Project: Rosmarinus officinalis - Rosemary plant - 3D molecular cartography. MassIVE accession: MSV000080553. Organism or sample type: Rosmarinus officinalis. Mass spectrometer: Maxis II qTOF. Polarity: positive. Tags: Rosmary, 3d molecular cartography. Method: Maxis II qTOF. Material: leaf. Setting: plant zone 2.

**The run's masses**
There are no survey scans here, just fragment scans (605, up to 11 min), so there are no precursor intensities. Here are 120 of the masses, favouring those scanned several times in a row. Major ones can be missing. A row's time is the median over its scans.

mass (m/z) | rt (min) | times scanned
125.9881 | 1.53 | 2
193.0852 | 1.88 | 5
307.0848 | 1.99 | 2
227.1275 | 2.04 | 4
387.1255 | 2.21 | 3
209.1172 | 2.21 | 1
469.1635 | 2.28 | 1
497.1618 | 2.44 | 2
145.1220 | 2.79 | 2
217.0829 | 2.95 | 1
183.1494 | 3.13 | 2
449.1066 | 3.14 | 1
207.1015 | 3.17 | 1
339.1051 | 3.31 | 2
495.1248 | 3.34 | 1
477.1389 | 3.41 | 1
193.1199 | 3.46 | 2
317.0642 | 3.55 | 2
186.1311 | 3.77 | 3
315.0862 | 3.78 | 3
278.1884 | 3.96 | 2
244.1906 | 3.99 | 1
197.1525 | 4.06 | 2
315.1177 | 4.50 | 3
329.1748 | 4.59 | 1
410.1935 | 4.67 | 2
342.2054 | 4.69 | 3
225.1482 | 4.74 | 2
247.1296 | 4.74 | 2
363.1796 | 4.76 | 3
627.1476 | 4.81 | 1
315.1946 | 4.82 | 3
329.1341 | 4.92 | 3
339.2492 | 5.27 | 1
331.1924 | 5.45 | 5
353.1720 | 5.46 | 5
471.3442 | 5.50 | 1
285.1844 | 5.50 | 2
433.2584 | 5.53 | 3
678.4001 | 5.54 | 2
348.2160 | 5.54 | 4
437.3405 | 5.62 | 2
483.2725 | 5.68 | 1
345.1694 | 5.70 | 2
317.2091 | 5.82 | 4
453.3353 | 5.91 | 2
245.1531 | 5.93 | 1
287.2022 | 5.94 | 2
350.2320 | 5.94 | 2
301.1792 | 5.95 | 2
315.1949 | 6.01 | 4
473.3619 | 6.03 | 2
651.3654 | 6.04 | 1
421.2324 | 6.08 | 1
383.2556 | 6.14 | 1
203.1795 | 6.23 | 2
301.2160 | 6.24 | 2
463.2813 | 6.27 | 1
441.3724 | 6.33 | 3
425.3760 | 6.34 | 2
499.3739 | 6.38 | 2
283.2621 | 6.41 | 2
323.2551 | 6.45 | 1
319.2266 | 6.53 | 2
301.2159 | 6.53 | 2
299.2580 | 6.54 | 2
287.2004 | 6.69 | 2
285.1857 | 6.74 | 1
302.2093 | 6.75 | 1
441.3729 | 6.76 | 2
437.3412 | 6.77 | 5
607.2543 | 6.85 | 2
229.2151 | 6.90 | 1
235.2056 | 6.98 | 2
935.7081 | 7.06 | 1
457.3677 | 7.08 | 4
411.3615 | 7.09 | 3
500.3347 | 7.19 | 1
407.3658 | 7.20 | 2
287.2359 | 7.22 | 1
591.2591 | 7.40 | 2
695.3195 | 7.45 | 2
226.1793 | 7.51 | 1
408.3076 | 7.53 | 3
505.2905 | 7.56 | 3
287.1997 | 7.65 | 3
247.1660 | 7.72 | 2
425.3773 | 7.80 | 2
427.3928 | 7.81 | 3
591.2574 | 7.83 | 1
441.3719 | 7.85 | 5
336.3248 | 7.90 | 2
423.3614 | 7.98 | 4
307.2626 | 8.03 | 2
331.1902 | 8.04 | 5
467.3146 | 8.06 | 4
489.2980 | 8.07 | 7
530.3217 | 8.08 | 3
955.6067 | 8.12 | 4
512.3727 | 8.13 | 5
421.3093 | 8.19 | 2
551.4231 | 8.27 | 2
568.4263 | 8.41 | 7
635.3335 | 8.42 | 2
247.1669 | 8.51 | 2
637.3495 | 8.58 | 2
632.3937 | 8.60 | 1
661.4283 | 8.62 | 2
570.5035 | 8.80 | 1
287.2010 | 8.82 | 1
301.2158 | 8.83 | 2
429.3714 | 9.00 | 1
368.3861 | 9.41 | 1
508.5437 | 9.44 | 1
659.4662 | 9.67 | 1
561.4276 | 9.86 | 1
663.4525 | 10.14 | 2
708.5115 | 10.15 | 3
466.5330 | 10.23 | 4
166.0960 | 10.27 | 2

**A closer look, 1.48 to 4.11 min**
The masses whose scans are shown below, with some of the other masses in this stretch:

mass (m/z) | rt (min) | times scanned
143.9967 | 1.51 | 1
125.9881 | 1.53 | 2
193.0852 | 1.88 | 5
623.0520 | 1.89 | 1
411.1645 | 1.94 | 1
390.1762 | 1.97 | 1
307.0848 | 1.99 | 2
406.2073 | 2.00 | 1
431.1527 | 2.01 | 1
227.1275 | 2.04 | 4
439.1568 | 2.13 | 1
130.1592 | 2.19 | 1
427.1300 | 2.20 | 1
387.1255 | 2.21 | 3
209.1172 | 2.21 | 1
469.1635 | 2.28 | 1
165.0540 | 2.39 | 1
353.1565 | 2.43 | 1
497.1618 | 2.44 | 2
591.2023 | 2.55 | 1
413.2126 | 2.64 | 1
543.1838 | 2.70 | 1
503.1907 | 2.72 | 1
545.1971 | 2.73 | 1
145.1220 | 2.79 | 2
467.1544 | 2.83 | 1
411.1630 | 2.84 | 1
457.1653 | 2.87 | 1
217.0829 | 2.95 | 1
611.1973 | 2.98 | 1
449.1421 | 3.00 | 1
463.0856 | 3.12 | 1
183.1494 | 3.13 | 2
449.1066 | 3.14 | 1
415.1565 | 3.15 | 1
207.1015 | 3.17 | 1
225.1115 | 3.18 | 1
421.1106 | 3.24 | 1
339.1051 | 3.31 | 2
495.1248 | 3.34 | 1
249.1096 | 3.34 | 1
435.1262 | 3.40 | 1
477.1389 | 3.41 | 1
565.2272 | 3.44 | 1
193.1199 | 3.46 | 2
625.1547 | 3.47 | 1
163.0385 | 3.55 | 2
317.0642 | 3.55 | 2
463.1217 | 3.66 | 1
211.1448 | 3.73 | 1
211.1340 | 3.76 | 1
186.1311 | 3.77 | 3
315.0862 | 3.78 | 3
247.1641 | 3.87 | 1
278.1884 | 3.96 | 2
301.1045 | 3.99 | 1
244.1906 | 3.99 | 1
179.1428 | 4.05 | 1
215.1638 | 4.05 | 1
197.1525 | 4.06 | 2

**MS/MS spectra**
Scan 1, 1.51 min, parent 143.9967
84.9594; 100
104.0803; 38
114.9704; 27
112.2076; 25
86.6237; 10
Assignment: Ion formula probably C3H8Cl2NO+. This ion alone may not settle the call. (p = 0.63).
Peaks: 114.9704 C2H5Cl2O+ loss of CH3N | 84.9594 CH3Cl2+ loss of C2H5NO

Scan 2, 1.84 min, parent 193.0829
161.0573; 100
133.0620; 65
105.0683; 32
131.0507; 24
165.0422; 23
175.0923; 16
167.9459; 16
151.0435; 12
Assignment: Precursor loses CH4O to 161.0573, C2H4O2 to 133.0620.

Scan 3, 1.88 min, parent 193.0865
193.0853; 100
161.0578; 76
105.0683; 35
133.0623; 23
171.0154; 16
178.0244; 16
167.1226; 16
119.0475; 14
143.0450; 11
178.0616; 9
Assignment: Ion formula C11H13O3+; adduct and structure open. A better scan would help confirm this. Some main peaks are unassigned, so the spectrum may be mixed.

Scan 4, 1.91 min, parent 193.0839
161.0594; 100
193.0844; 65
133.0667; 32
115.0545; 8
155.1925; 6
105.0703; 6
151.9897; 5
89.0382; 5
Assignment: Ion formula C11H13O3+; adduct and structure open. (p = 1.00). Class: Phenols.
Peaks: 193.0844 precursor | 161.0594 C10H9O2+ loss of CH4O | 115.0545 C9H7+ loss of C2H6O3 | 105.0703 C8H9+ loss of C3H4O3 | 89.0382 C7H5+ loss of C4H8O3

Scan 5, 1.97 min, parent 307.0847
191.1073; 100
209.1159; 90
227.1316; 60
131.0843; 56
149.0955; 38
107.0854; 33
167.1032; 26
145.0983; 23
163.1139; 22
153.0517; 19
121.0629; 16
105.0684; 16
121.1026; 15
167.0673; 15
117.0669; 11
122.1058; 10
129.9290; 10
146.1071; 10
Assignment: Ion formula C12H19O7S+; adduct and structure open. A better scan would help confirm this. Some main peaks are unassigned, so the spectrum may be mixed.

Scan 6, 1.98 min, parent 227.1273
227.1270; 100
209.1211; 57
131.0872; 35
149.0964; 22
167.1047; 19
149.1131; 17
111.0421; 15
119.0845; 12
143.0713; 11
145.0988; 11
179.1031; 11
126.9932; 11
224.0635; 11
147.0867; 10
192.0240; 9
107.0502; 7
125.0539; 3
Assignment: Ion formula probably C12H19O4+. Some main peaks are unassigned, so the spectrum may be mixed.

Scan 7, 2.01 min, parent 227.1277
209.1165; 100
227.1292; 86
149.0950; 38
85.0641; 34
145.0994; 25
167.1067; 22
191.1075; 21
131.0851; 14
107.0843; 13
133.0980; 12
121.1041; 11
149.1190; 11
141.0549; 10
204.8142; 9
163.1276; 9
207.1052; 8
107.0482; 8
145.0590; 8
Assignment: Tentatively 12-hydroxyjasmonic acid, O=C(O)CC1CCC(=O)C1CC=CCCO or a related isomer (C12H18O4, [M+H]+). (p = 0.68).
Possible structures for C12H18O4 [M+H]+ (probability): 12-hydroxyjasmonic acid, O=C(O)CC1CCC(=O)C1CC=CCCO (0.44) | 4'-hydroxyjasmonic acid, CC(O)C=CCC1C(=O)CCC1CC(=O)O (0.03) | other (0.53)
Peaks: 227.1292 precursor | 209.1165 C12H17O3+ loss of H2O | 191.1075 C12H15O2+ loss of 2 H2O | 167.1067 C10H15O2+ loss of C2H4O2 | 149.0950 C10H13O+ loss of C2H6O3 | 141.0549 C7H9O3+ loss of C5H10O | 131.0851 C10H11+ | 107.0843 C8H11+ loss of C4H8O4 | 107.0482 C7H7O+ loss of C5H12O3 | 85.0641 C5H9O+ loss of C7H10O3

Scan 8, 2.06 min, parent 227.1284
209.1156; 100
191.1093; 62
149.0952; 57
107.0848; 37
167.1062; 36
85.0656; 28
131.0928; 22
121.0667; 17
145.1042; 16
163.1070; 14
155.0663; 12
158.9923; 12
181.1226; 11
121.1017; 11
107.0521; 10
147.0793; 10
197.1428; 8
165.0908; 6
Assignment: Tentatively 12-hydroxyjasmonic acid, O=C(O)CC1CCC(=O)C1CC=CCCO or a related isomer (C12H18O4, [M+H]+). (p = 0.68).
Possible structures for C12H18O4 [M+H]+ (probability): 12-hydroxyjasmonic acid, O=C(O)CC1CCC(=O)C1CC=CCCO (0.44) | 4'-hydroxyjasmonic acid, CC(O)C=CCC1C(=O)CCC1CC(=O)O (0.03) | other (0.53)
Peaks: 209.1156 C12H17O3+ loss of H2O | 181.1226 C11H17O2+ loss of CH2O2 | 167.1062 C10H15O2+ loss of C2H4O2 | 165.0908 C10H13O2+ loss of C2H6O2 | 149.0952 C10H13O+ loss of C2H6O3 | 147.0793 C10H11O+ | 121.1017 C9H13+ loss of C3H6O4 | 107.0848 C8H11+ loss of C4H8O4 | 85.0656 C5H9O+ loss of C7H10O3

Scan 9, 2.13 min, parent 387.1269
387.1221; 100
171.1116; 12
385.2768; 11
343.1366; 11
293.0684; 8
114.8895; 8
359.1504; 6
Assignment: Ion formula probably C15H24NaO10+. A better scan would help confirm this.

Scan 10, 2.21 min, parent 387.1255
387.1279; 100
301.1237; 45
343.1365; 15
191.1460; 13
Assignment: Ion formula probably C15H24NaO10+. (p = 0.64).
Peaks: 387.1279 precursor | 343.1365 C14H24NaO8+ loss of CO2 | 301.1237 C12H22NaO7+ loss of C3H2O3

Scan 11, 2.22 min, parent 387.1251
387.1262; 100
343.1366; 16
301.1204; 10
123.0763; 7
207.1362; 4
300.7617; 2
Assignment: Ion formula probably C15H24NaO10+. A better scan would help confirm this. (p = 0.70).
Peaks: 387.1262 precursor | 343.1366 C14H24NaO8+ loss of CO2

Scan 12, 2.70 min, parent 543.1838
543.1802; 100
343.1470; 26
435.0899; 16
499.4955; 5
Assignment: Ion formula probably C26H32NaO11+. (p = 0.83)

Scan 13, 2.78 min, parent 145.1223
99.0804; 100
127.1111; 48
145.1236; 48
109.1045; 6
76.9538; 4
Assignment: Ion C8H17O2+, likely [M+H]+ of C8H16O2; structure open. (p = 0.86).
Peaks: 145.1236 precursor | 127.1111 C8H15O+ loss of H2O | 99.0804 C6H11O+ loss of C2H6O

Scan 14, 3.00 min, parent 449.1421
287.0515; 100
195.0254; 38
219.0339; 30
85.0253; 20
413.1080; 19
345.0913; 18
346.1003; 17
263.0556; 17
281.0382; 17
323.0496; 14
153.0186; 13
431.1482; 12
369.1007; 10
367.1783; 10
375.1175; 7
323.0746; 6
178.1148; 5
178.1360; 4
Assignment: Ion formula C22H25O10+; adduct and structure open. A better scan would help confirm this. Some main peaks are unassigned, so the spectrum may be mixed.

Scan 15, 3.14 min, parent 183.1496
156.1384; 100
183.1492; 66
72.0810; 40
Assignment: Ion C10H19N2O+, likely [M+H]+ of C10H18N2O; structure open. (p = 0.99).
Peaks: 183.1492 precursor | 156.1384 C9H18NO+ loss of HCN | 72.0810 C4H10N+ loss of C6H9NO

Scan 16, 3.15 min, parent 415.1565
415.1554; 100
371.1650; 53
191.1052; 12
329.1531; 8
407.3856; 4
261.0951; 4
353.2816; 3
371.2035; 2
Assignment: Precursor loses CO2 to 371.1650. Candidate ion formulas, none certain: C14H27N2O12+, score 0.16.

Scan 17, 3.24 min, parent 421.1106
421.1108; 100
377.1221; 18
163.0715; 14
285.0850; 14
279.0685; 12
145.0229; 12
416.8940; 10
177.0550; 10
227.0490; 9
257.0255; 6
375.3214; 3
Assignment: Ion formula probably C18H22NaO10+. (p = 0.50).
Possible structures for C18H22O10 [M+Na]+ (probability): COc1cc(C=CC(=O)OC2C(O)OC(CO)C(O)C2OC(C)=O)ccc1O (0.16) | other (0.84)
Peaks: 421.1108 precursor | 377.1221 C17H22NaO8+ loss of CO2 | 257.0255 C8H10NaO8+ loss of C10H12O2 | 177.0550 C10H9O3+ | 163.0715 C8H12NaO2+

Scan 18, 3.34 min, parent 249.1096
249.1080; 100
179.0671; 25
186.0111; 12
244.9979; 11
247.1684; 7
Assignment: Ion formula probably C12H18NaO4+.

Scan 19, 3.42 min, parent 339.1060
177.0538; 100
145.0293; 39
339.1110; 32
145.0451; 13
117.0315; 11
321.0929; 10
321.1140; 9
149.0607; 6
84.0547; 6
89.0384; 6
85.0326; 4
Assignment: Ion C16H19O8+, likely [M+H-H2O]+ of C16H20O9; structure open. A better scan would help confirm this. (p = 0.74).
Peaks: 339.1110 precursor | 177.0538 C10H9O3+ loss of C6H10O5 | 149.0607 C9H9O2+ loss of C7H10O6 | 145.0293 C9H5O2+ loss of C7H14O6 | 89.0384 C7H5+

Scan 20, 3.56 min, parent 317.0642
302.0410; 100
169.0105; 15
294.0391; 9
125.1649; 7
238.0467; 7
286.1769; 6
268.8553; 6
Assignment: Ion formula probably C16H13O7+. (p = 0.71)

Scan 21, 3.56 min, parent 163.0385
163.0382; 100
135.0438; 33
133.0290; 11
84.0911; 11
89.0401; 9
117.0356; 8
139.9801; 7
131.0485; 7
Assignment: Ion C9H7O3+, likely [M+H]+ of C9H6O3; structure open. (p = 0.87).
Peaks: 163.0382 precursor | 135.0438 C8H7O2+ loss of CO | 133.0290 C8H5O2+ loss of CH2O

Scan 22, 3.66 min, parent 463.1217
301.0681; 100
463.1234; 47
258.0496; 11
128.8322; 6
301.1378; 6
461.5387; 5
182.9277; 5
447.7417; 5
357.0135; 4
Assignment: Ion formula probably C22H23O11+. (p = 0.71).
Peaks: 463.1234 precursor | 301.0681 C16H13O6+ loss of C6H10O5

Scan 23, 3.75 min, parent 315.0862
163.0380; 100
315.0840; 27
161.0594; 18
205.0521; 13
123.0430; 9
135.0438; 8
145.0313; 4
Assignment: Ion C17H15O6+, likely [M+H]+ of C17H14O6; structure open. A better scan would help confirm this. (p = 0.76).
Possible structures for C17H14O6 [M+H]+ (probability): 3,4-Dihydroxycinnamoyl-(Z)-2-(3,4-dihydroxyphenyl)ethenol, O=C(C=Cc1ccc(O)c(O)c1)OC=Cc1ccc(O)c(O)c1 (0.25) | O=C(C=Cc1ccc(O)c(O)c1)Cc1ccc(O)cc1C(=O)O (0.05) | O=C(C=Cc1ccc(O)c(O)c1)OC=Cc1cc(O)cc(O)c1 (0.03) | other (0.67)
Peaks: 315.0840 precursor | 163.0380 C9H7O3+ loss of C8H8O3 | 161.0594 C10H9O2+ loss of C7H6O4 | 135.0438 C8H7O2+ loss of C9H8O4 | 123.0430 C7H7O2+ loss of C10H8O4

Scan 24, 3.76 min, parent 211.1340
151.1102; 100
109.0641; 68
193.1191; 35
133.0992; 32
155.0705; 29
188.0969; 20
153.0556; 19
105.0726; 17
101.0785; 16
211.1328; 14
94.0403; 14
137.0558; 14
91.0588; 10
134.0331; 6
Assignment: Ion C12H19O3+, likely [M+H]+ of C12H18O3; structure open. (p = 0.82).
Possible structures for C12H18O3 [M+H]+ (probability): Jasmonic acid, CCC=CCC1C(=O)CCC1CC(=O)O (0.34) | Botryosphaerinone, CCC=CCC1CC(=O)CC1CC(=O)O (0.06) | other (0.60)
Peaks: 211.1328 precursor | 155.0705 C8H11O3+ loss of C4H8 | 153.0556 C8H9O3+ loss of C4H10 | 151.1102 C10H15O+ loss of C2H4O2 | 109.0641 C7H9O+ loss of C5H10O2

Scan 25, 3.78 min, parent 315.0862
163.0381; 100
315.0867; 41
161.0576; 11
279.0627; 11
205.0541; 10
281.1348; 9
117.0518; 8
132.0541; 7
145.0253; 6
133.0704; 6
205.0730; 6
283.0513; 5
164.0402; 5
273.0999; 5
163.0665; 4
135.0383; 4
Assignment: Ion C17H15O6+, likely [M+H]+ of C17H14O6; structure open. A better scan would help confirm this. (p = 0.76).
Possible structures for C17H14O6 [M+H]+ (probability): 3,4-Dihydroxycinnamoyl-(Z)-2-(3,4-dihydroxyphenyl)ethenol, O=C(C=Cc1ccc(O)c(O)c1)OC=Cc1ccc(O)c(O)c1 (0.25) | O=C(C=Cc1ccc(O)c(O)c1)Cc1ccc(O)cc1C(=O)O (0.05) | O=C(C=Cc1ccc(O)c(O)c1)OC=Cc1cc(O)cc(O)c1 (0.03) | other (0.67)
Peaks: 315.0867 precursor | 279.0627 C17H11O4+ loss of 2 H2O | 163.0381 C9H7O3+ loss of C8H8O3

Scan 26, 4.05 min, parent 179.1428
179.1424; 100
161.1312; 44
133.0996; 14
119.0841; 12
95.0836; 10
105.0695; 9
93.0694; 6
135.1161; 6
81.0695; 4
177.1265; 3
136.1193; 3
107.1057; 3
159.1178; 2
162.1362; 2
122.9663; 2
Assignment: Ion formula C12H19O+; adduct and structure open. (p = 1.00).
Peaks: 179.1424 precursor | 161.1312 C12H17+ loss of H2O | 135.1161 C10H15+ loss of C2H4O | 133.0996 C10H13+ loss of C2H6O | 119.0841 C9H11+ loss of C3H8O | 105.0695 C8H9+ loss of C4H10O | 93.0694 C7H9+ loss of C5H10O | 81.0695 C6H9+ loss of C6H10O

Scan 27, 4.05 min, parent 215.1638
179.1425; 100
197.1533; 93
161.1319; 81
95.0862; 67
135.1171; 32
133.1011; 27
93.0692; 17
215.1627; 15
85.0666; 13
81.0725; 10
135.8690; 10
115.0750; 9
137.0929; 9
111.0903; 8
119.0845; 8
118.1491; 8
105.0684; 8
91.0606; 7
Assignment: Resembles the [M+H]+ spectrum of 3-hydroxylauric acid (CCCCCCCCCC(O)CC(=O)O, m/z 217.1798); the precursor differs by -H2. Ion C12H23O3+, neutral C12H22O3. Treat the relationship as a lead only.
Peaks: 215.1627 precursor | 197.1533 C12H21O2+ loss of H2O | 179.1425 C12H19O+ loss of 2 H2O | 161.1319 C12H17+ loss of 3 H2O | 135.1171 C10H15+ | 133.1011 C10H13+ | 119.0845 C9H11+ | 115.0750 C6H11O2+ loss of C6H12O | 105.0684 C8H9+ | 95.0862 C7H11+ loss of C5H12O3 | 93.0692 C7H9+

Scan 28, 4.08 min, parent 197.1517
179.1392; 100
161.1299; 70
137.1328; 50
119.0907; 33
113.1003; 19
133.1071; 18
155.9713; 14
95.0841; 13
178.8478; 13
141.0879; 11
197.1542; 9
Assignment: Appears at about the same time as scan 27, and together they fit one molecule, C12H22O3, as [M+H]+ there and [M+H-H2O]+ here. That would make the ion C12H21O2+.

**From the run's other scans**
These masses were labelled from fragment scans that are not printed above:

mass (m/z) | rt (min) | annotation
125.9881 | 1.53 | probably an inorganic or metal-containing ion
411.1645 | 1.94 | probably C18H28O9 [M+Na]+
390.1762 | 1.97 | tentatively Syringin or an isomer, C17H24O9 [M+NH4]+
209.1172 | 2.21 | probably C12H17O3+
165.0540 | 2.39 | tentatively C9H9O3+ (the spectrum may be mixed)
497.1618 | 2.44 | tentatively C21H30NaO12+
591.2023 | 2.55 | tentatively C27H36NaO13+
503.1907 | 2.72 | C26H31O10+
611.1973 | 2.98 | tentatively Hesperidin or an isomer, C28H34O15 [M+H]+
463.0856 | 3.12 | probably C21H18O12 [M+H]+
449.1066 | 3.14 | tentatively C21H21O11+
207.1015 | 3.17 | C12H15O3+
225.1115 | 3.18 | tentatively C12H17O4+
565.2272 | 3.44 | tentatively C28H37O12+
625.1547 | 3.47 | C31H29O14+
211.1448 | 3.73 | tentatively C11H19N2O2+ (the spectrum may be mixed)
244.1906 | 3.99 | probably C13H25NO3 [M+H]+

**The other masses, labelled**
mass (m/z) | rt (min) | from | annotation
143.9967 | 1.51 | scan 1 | tentatively C3H8Cl2NO+
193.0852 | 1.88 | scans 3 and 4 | probably C11H13O3+ (the spectrum may be mixed)
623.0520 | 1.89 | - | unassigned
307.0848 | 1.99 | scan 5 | probably C12H19O7S+ (the spectrum may be mixed)
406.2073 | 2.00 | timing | probably [M+NH4]+ of the molecule that gives 411.1645 (C18H28O9)
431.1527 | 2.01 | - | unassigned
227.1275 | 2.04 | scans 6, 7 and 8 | tentatively 12-hydroxyjasmonic acid or an isomer, C12H18O4 [M+H]+
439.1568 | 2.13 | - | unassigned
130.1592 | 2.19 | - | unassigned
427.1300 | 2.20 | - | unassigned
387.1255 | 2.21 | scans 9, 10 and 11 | tentatively C15H24NaO10+
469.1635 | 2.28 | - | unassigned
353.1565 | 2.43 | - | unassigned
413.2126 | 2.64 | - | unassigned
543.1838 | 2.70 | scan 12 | tentatively C26H32NaO11+
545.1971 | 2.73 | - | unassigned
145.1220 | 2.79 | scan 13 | probably C8H16O2 [M+H]+
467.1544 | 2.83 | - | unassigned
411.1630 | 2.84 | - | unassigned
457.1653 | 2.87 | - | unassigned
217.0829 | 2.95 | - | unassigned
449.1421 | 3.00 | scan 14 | probably C22H25O10+ (the spectrum may be mixed)
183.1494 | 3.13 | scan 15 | probably C10H18N2O [M+H]+
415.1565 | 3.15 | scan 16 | unassigned
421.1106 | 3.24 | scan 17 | tentatively C18H22NaO10+
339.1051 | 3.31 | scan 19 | probably C16H20O9 [M+H-H2O]+
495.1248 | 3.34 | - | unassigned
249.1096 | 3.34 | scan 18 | tentatively C12H18NaO4+
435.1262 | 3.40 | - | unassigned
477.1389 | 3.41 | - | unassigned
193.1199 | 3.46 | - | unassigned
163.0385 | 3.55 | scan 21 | probably C9H6O3 [M+H]+
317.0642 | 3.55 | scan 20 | tentatively C16H13O7+
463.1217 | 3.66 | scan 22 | tentatively C22H23O11+
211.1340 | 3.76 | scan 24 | probably C12H18O3 [M+H]+
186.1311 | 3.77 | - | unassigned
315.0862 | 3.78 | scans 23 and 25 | probably C17H14O6 [M+H]+
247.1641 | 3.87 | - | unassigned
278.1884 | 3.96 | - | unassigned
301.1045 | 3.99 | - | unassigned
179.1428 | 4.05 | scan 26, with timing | probably [M+H-2H2O]+ of the molecule that gives 215.1638 (C12H22O3)
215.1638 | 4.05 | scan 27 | probably C12H22O3 [M+H]+
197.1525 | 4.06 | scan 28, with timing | probably [M+H-H2O]+ of the molecule that gives 215.1638 (C12H22O3)

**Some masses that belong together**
- At 1.94 min, 2 masses probably come from one molecule, C18H28O9: 411.1645 [M+Na]+ and 406.2073 [M+NH4]+.
- At 4.05 min, 3 masses probably come from one molecule, C12H22O3: 215.1638 [M+H]+, 197.1525 [M+H-H2O]+ and 179.1428 [M+H-2H2O]+.